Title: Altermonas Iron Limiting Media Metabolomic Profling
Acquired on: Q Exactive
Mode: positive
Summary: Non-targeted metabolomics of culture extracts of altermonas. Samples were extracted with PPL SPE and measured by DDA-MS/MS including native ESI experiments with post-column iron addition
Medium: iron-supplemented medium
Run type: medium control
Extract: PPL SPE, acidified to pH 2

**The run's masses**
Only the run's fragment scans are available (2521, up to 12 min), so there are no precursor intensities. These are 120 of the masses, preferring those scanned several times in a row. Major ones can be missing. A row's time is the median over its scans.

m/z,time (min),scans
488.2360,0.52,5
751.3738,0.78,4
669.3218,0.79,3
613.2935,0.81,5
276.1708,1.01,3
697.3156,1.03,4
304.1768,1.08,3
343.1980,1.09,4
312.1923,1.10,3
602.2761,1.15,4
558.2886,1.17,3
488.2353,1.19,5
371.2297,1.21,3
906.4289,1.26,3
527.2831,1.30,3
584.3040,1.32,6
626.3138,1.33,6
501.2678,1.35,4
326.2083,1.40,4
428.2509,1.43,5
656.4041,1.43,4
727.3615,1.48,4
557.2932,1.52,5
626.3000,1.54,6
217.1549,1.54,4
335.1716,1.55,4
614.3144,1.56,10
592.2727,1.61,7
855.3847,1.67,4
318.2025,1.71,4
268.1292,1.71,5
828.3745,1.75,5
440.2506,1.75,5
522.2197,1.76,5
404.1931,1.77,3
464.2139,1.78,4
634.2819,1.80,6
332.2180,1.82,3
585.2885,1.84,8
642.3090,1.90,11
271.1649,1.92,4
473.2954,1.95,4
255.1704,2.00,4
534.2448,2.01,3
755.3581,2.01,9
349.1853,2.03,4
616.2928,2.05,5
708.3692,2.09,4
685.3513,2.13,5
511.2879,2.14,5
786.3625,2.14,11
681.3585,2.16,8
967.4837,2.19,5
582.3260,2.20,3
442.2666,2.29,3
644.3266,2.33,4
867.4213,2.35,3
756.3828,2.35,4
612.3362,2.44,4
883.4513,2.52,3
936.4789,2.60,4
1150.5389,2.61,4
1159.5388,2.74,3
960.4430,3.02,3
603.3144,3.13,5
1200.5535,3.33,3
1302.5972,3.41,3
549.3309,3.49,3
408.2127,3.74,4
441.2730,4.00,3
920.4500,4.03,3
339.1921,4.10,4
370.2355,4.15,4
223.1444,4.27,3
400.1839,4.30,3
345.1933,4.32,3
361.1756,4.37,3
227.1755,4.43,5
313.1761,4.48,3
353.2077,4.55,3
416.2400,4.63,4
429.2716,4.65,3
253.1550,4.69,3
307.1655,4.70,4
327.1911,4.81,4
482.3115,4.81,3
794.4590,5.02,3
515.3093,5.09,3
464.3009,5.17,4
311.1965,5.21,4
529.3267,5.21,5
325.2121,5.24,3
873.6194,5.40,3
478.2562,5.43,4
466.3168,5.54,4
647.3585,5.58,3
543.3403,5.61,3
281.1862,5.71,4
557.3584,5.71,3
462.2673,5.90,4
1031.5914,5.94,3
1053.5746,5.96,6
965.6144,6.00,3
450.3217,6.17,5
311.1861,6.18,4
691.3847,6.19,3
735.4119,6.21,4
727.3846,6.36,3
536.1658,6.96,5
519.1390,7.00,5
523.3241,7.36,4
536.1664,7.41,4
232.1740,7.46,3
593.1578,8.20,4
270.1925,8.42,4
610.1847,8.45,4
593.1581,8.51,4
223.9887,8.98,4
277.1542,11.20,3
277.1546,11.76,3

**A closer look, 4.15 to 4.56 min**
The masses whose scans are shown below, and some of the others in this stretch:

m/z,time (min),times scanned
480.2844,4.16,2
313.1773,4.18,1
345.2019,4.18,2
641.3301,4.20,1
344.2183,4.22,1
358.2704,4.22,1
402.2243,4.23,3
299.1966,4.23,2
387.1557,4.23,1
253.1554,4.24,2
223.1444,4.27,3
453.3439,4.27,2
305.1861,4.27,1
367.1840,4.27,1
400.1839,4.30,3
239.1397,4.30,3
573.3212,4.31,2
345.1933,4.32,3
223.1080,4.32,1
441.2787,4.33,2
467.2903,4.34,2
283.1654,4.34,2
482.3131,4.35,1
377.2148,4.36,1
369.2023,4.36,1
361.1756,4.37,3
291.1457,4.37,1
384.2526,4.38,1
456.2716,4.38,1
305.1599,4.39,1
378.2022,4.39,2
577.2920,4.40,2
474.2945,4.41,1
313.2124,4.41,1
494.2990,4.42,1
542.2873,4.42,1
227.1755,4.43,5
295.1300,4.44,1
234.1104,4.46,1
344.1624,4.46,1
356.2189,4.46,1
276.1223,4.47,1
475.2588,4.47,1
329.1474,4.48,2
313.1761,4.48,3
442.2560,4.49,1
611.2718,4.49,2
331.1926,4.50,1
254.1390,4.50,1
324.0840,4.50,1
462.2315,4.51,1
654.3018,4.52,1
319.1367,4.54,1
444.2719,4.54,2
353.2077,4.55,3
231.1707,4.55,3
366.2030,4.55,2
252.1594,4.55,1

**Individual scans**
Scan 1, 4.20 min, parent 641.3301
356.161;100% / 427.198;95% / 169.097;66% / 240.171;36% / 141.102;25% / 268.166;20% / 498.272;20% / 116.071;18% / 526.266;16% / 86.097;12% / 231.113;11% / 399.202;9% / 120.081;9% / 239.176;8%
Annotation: C32H45N6O8+; most likely C32H44N6O8 as [M+H]+. No structure assigned. Confidence 0.98.
Annotated peaks:
86.097 C5H12N+
116.071 C5H10NO2+
120.081 C8H10N+
141.102 C7H13N2O+
169.097 C8H13N2O2+
231.113 C13H15N2O2+
239.176 C13H23N2O2+
240.171 C12H22N3O2+
268.166 C13H22N3O3+
356.161 C19H22N3O4+
427.198 C22H27N4O5+
498.272 C26H36N5O5+
526.266 C27H36N5O6+

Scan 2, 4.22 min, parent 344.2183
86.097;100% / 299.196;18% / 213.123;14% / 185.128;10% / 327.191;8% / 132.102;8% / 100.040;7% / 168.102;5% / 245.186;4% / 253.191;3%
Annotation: C16H30N3O5+; most likely C16H29N3O5 as [M+H]+. No structure assigned. Confidence 0.86. Class: Carboxylic acids and derivatives.
Annotated peaks:
86.097 C5H12N+
100.040 C4H6NO2+
132.102 C6H14NO2+
168.102 C9H14NO2+
185.128 C9H17N2O2+
213.123 C10H17N2O3+
245.186 C12H25N2O3+ (C4H5NO2 lost)
299.196 C15H27N2O4+ (CH3NO lost)
327.191 C16H27N2O5+ (NH3 lost)

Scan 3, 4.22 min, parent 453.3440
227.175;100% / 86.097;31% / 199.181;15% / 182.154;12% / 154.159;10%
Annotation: The ion is C24H45N4O4+. Confidence 0.99. Class: Carboxylic acids and derivatives.
Annotated peaks:
86.097 C5H12N+
154.159 C10H20N+
182.154 C11H20NO+
199.181 C11H23N2O+
227.175 C12H23N2O2+

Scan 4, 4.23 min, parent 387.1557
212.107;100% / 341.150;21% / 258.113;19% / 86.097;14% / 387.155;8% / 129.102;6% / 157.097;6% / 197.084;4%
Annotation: C20H23N2O6+; most likely C20H22N2O6 as [M+H]+. No structure assigned. Confidence 0.79.
Chance of each structure for C20H22N2O6 [M+H]+:
Cc1ccc(C(=O)c2ccc(CC(=O)NC(CCC(=O)O)C(=O)O)n2C)cc1 (0.45)
none of these (0.55)
Annotated peaks:
86.097 C5H12N+
129.102 C6H13N2O+
157.097 C7H13N2O2+
212.107 C14H14NO+
258.113 C15H16NO3+
341.150 C19H21N2O4+ (CH2O2 lost)
387.155 C20H23N2O6+ precursor

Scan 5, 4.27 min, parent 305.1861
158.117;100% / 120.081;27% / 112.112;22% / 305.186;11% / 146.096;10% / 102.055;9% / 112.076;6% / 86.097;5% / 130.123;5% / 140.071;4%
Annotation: The ion is C17H25N2O3+. Confidence 0.99. Class: Carboxylic acids and derivatives.
Chance of each structure for C17H24N2O3 [M+H]+:
CC(C)CC(NC(C)C(=O)N1CCc2ccccc21)C(=O)O (in silico) (0.07)
Ethylaminobenzylmethylcarbonyl group, CCCCC(C(=O)O)N1CCNC(Cc2ccccc2)C1=O (0.07)
none of these (0.86)
Annotated peaks:
86.097 C5H12N+
102.055 C4H8NO2+
112.076 C6H10NO+
112.112 C7H14N+
120.081 C8H10N+
130.123 C7H16NO+
146.096 C10H12N+
158.117 C8H16NO2+
305.186 C17H25N2O3+ precursor

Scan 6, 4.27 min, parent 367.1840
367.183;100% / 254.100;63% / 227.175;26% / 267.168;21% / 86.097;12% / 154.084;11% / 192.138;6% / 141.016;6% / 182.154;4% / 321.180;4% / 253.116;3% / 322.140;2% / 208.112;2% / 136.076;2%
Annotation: C16H28N2NaO6+; most likely C16H28N2O6 as [M+Na]+. No structure assigned. Confidence 0.97. Class: Carboxylic acids and derivatives.
Annotated peaks:
86.097 C5H12N+
141.016 C4H6NaO4+
154.084 C6H13NNaO2+
182.154 C11H20NO+
192.138 C12H18NO+
227.175 C12H23N2O2+
253.116 C10H18N2NaO4+
254.100 C10H17NNaO5+
267.168 C12H24N2NaO3+
367.183 C16H28N2NaO6+ precursor

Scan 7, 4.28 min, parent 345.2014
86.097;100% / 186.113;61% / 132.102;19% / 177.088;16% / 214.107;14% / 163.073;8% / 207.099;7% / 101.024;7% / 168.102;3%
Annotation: C16H29N2O6+; most likely C16H28N2O6 as [M+H]+. No structure assigned. Confidence 0.99. Class: Carboxylic acids and derivatives.
Annotated peaks:
86.097 C5H12N+
101.024 C4H5O3+
132.102 C6H14NO2+
186.113 C9H16NO3+
214.107 C10H16NO4+

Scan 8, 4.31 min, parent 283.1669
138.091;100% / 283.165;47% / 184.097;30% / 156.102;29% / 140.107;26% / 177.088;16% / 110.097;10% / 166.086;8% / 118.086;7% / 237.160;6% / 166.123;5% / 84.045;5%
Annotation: Ion formula probably C14H23N2O4+. This scan alone may not settle the call. Confidence 0.67.
Annotated peaks:
84.045 C4H6NO+
110.097 C7H12N+
118.086 C5H12NO2+
138.091 C8H12NO+
140.107 C8H14NO+
156.102 C8H14NO2+
166.086 C9H12NO2+
166.123 C10H16NO+
184.097 C9H14NO3+ (C5H9NO lost)
237.160 C13H21N2O2+ (CH2O2 lost)
283.165 C14H23N2O4+ precursor

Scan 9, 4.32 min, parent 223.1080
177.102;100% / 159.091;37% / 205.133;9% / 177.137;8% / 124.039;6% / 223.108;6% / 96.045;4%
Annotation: [M+H]+ of C11H14N2O3, probably 3-methyl-2-(pyridine-2-carbonylamino)butanoic acid, CC(C)C(NC(=O)c1ccccn1)C(=O)O. Confidence 0.75. Class: Carboxylic acids and derivatives.
Chance of each structure for C11H14N2O3 [M+H]+:
3-methyl-2-(pyridine-2-carbonylamino)butanoic acid, CC(C)C(NC(=O)c1ccccn1)C(=O)O (0.75)
none of these (0.25)
Annotated peaks:
96.045 C5H6NO+
124.039 C6H6NO2+ (C5H9NO lost)
159.091 C10H11N2+ (CH2O2 + H2O lost)
177.102 C10H13N2O+ (CH2O2 lost)
223.108 C11H15N2O3+ precursor

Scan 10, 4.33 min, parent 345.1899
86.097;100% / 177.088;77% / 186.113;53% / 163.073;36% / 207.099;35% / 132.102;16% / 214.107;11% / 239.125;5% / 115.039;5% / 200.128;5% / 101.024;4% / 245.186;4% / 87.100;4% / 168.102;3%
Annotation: Low-mass fragments fit 132.102 C6H14NO2+, 115.039 C5H7O3+, 86.097 C5H12N+. Often a marker: 86.097 (leucine or isoleucine immonium); isomers are possible.

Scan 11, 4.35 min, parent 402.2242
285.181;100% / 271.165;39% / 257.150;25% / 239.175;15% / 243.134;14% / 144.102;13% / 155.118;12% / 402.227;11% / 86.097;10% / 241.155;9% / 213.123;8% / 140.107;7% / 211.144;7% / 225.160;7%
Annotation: Candidate ion formulas, none certain: C18H32N3O7+ 0.61. The first would be C18H31N3O7 as [M+H]+. If C18H32N3O7+: fragment formulas: 285.181 C14H25N2O4+, 271.165 C13H23N2O4+, 257.150 C12H21N2O4+, 243.134 C11H19N2O4+, 241.155 C12H21N2O3+, 239.175 C13H23N2O2+, 225.160 C12H21N2O2+, 213.123 C10H17N2O3+, 211.144 C11H19N2O2+, 155.118 C8H15N2O+, 144.102 C7H14NO2+, 140.107 C8H14NO+, 86.097 C5H12N+.

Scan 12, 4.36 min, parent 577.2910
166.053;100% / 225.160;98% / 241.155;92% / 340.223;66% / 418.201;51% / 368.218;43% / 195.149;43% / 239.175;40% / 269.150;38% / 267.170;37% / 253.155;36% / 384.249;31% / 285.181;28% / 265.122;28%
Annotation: No annotation.

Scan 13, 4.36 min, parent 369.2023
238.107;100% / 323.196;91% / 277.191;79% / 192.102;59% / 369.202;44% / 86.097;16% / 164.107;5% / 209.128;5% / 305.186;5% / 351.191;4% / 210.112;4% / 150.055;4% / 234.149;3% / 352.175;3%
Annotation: C18H29N2O6+; most likely C18H28N2O6 as [M+H]+. No structure assigned. Confidence 1.00. Class: Carboxylic acids and derivatives.
Annotated peaks:
86.097 C5H12N+
164.107 C10H14NO+
192.102 C11H14NO2+
209.128 C11H17N2O2+
238.107 C12H16NO4+
277.191 C16H25N2O2+ (C2H4O4 lost)
305.186 C17H25N2O3+ (CH2O2 + H2O lost)
323.196 C17H27N2O4+ (CH2O2 lost)
351.191 C18H27N2O5+ (H2O lost)
369.202 C18H29N2O6+ precursor

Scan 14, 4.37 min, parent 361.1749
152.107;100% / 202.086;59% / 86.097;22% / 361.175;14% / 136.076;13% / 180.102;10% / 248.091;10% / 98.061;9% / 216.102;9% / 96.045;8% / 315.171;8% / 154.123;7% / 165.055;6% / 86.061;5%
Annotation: C19H25N2O5+; most likely C19H24N2O5 as [M+H]+. No structure assigned. Confidence 0.83.
Annotated peaks:
86.061 C4H8NO+
86.097 C5H12N+
96.045 C5H6NO+
98.061 C5H8NO+
136.076 C8H10NO+
152.107 C9H14NO+
154.123 C9H16NO+
165.055 C9H9O3+
180.102 C10H14NO2+
202.086 C12H12NO2+
216.102 C13H14NO2+
248.091 C13H14NO4+
315.171 C18H23N2O3+ (CH2O2 lost)
361.175 C19H25N2O5+ precursor

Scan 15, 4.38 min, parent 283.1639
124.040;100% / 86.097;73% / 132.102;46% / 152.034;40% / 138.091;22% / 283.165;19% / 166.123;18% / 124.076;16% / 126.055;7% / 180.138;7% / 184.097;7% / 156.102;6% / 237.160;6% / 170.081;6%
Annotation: C14H23N2O4+; most likely C14H22N2O4 as [M+H]+. No structure assigned. Confidence 0.74.
Annotated peaks:
86.097 C5H12N+
124.040 C6H6NO2+
124.076 C7H10NO+
126.055 C6H8NO2+
132.102 C6H14NO2+
138.091 C8H12NO+
152.034 C7H6NO3+
156.102 C8H14NO2+
166.123 C10H16NO+
170.081 C8H12NO3+
180.138 C11H18NO+
184.097 C9H14NO3+ (C5H9NO lost)
237.160 C13H21N2O2+ (CH2O2 lost)
283.165 C14H23N2O4+ precursor

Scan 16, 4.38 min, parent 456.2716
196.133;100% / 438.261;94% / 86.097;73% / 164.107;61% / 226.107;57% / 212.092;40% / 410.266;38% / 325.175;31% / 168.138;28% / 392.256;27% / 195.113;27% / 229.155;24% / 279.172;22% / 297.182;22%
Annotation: Candidate ion formulas, none certain: C22H38N3O7+ 0.61. The first would be C22H37N3O7 as [M+H]+. If C22H38N3O7+: assigned product ions: 438.261 C22H36N3O6+, 410.266 C21H36N3O5+, 392.256 C21H34N3O4+, 325.175 C16H25N2O5+, 297.182 C15H25N2O4+, 229.155 C11H21N2O3+, 226.107 C11H16NO4+, 212.092 C10H14NO4+, 196.133 C11H18NO2+, 195.113 C10H15N2O2+, 168.138 C10H18NO+, 164.107 C10H14NO+, 86.097 C5H12N+. Neutral losses: H2O to 438.261, CH2O2 to 410.266, CH2O2 + H2O to 392.256.

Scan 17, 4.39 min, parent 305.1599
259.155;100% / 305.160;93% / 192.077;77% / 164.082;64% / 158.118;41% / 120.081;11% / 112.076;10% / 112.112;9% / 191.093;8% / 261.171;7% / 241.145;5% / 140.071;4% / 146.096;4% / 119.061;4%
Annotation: Ion formula probably C15H21N4O3+. Confidence 0.51.
Annotated peaks:
112.076 C6H10NO+
112.112 C7H14N+
119.061 C7H7N2+
120.081 C8H10N+
140.071 C7H10NO2+
146.096 C10H12N+
158.118 C8H16NO2+
164.082 C8H10N3O+
191.093 C9H11N4O+
192.077 C9H10N3O2+
241.145 C14H17N4+ (CH2O2 + H2O lost)
259.155 C14H19N4O+ (CH2O2 lost)
261.171 C14H21N4O+ (CO2 lost)
305.160 C15H21N4O3+ precursor

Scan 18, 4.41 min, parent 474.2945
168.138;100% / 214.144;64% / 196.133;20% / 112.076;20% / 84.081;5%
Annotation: Low-mass fragments fit 168.138 C10H18NO+, 112.076 C6H10NO+.

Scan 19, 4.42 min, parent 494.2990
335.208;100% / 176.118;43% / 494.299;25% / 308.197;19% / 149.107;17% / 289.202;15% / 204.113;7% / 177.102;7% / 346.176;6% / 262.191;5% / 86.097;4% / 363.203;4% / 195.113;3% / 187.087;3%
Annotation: Candidate ion formulas, none certain: C24H40N5O6+ 0.16. Low-mass fragments fit 149.107 C9H13N2+.

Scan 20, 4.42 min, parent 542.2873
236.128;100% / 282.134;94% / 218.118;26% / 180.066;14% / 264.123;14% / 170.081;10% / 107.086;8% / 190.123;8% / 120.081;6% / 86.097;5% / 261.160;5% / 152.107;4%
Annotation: Candidate ion formulas, none certain: C29H40N3O7+ 0.12. Low-mass fragments fit 170.081 C8H12NO3+, 120.081 C8H10N+, 107.086 C8H11+, 86.097 C5H12N+.

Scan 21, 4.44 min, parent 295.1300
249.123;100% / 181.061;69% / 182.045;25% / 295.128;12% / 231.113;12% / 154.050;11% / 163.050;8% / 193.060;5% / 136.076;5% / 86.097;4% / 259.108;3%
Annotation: C14H19N2O5+; most likely C14H18N2O5 as [M+H]+. No structure assigned. Confidence 1.00. Class: Carboxylic acids and derivatives.
Annotated peaks:
86.097 C5H12N+
136.076 C8H10NO+
154.050 C7H8NO3+
163.050 C8H7N2O2+
181.061 C8H9N2O3+
182.045 C8H8NO4+
193.060 C9H9N2O3+
231.113 C13H15N2O2+ (CH2O2 + H2O lost)
249.123 C13H17N2O3+ (CH2O2 lost)
295.128 C14H19N2O5+ precursor

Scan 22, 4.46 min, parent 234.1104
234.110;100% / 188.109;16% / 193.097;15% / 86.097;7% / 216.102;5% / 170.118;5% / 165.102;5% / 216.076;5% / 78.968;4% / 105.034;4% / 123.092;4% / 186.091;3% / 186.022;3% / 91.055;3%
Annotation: Ion formula probably C11H17NNaO3+. This ion alone may not settle the call.

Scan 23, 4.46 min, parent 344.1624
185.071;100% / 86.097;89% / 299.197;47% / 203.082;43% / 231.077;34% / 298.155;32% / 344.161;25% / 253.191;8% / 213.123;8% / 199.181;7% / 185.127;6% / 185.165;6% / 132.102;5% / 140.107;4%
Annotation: C18H22N3O4+; most likely C18H21N3O4 as [M+H]+. No structure assigned. Confidence 0.78.
Annotated peaks:
86.097 C5H12N+
132.102 C6H14NO2+
140.107 C8H14NO+
185.071 C11H9N2O+
203.082 C11H11N2O2+
213.123 C10H17N2O3+
231.077 C12H11N2O3+
298.155 C17H20N3O2+ (CH2O2 lost)
344.161 C18H22N3O4+ precursor

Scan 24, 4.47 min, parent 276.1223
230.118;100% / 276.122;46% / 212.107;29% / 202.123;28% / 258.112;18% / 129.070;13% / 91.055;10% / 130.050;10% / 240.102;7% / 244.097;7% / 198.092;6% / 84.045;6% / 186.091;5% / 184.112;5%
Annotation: Ion formula probably C15H18NO4+. Confidence 0.74.
Annotated peaks:
84.045 C4H6NO+
91.055 C7H7+
129.070 C10H9+
130.050 C5H8NO3+
184.112 C13H14N+ (C2H4O4 lost)
186.091 C12H12NO+ (C3H6O3 lost)
198.092 C13H12NO+ (C2H6O3 lost)
202.123 C13H16NO+ (C2H2O3 lost)
212.107 C14H14NO+ (CH2O2 + H2O lost)
230.118 C14H16NO2+ (CH2O2 lost)
240.102 C15H14NO2+ (2 H2O lost)
244.097 C14H14NO3+ (CH4O lost)
258.112 C15H16NO3+ (H2O lost)
276.122 C15H18NO4+ precursor

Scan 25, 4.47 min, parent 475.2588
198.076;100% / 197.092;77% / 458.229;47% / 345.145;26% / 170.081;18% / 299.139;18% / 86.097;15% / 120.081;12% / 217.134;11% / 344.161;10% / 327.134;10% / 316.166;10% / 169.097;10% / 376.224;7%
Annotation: Low-mass fragments fit 170.081 C8H12NO3+, 169.097 C8H13N2O2+, 120.081 C8H10N+, 86.097 C5H12N+. Often a marker: 86.097 (leucine or isoleucine immonium); isomers are possible.

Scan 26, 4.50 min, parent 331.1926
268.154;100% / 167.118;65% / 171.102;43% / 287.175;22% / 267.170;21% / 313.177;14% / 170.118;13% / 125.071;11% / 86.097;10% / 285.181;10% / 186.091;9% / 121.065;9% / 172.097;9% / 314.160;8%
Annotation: Low-mass fragments fit 171.102 C9H15O3+, 125.071 C6H9N2O+, 121.065 C8H9O+, 86.097 C5H12N+.

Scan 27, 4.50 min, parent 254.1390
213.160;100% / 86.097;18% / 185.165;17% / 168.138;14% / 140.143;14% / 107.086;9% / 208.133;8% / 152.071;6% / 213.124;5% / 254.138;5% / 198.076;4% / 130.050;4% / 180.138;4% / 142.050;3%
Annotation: Ion formula probably C13H20NO4+. May be an in-source fragment. Some main peaks are unassigned, so the spectrum may be mixed.

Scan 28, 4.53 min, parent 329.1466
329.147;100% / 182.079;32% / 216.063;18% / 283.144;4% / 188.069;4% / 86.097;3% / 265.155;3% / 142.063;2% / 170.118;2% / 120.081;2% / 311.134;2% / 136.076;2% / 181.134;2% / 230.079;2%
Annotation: C16H22N2NaO4+; most likely C16H22N2O4 as [M+Na]+. No structure assigned. Confidence 0.99. Class: Carboxylic acids and derivatives.
Annotated peaks:
86.097 C5H12N+
120.081 C8H10N+
136.076 C8H10NO+
142.063 C8H9NNa+
170.118 C9H16NO2+
181.134 C10H17N2O+
182.079 C7H13NNaO3+
188.069 C9H11NNaO2+
216.063 C10H11NNaO3+
230.079 C11H13NNaO3+ (C5H9NO lost)
265.155 C14H21N2O3+ (C2HNaO lost)
329.147 C16H22N2NaO4+ precursor

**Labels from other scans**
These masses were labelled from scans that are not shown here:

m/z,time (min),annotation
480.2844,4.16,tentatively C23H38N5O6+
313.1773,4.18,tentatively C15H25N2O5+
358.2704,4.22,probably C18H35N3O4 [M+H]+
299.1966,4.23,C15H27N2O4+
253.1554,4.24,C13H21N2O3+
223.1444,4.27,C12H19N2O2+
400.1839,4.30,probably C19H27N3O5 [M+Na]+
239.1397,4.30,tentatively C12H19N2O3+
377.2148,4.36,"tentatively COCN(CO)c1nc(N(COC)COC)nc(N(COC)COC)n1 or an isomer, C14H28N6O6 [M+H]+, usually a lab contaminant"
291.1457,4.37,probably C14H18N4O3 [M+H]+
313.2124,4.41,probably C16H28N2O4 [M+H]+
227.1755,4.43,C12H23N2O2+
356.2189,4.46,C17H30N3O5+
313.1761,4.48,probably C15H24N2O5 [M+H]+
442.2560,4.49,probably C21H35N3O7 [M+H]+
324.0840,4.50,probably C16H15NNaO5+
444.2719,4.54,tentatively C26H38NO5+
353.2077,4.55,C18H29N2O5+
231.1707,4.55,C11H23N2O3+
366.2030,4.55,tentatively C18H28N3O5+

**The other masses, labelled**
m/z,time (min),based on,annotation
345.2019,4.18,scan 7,probably C16H28N2O6 [M+H]+
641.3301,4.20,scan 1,probably C32H44N6O8 [M+H]+
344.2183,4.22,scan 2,probably C16H29N3O5 [M+H]+
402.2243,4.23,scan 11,unlabelled
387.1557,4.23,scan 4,probably C20H22N2O6 [M+H]+
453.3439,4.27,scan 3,C24H45N4O4+
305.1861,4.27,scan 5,C17H25N2O3+
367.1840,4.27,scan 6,probably C16H28N2O6 [M+Na]+
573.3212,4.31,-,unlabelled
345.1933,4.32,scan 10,unlabelled
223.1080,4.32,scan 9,"likely 3-methyl-2-(pyridine-2-carbonylamino)butanoic acid, C11H14N2O3 [M+H]+"
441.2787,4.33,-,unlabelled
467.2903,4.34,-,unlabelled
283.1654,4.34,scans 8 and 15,probably C14H22N2O4 [M+H]+
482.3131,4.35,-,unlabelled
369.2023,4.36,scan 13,probably C18H28N2O6 [M+H]+
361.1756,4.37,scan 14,probably C19H24N2O5 [M+H]+
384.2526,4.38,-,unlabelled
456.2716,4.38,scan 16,unlabelled
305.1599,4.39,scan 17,tentatively C15H21N4O3+
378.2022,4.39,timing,probably [M+NH4]+ of the molecule that gives 361.1756 (C19H24N2O5)
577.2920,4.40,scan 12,unlabelled
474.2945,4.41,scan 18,unlabelled
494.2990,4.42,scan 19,unlabelled
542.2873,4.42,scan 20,unlabelled
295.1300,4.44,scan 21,probably C14H18N2O5 [M+H]+
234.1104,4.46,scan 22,tentatively C11H17NNaO3+
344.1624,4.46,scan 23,probably C18H21N3O4 [M+H]+
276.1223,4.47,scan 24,tentatively C15H18NO4+
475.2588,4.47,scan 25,unlabelled
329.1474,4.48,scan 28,probably C16H22N2O4 [M+Na]+
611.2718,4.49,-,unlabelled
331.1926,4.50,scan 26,unlabelled
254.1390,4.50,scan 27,tentatively C13H20NO4+ (the spectrum may be mixed)
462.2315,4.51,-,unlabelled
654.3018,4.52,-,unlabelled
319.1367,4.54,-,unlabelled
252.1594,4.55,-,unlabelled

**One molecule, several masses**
- At 4.37 min, 2 masses probably come from one molecule, C19H24N2O5: 361.1756 [M+H]+ and 378.2022 [M+NH4]+.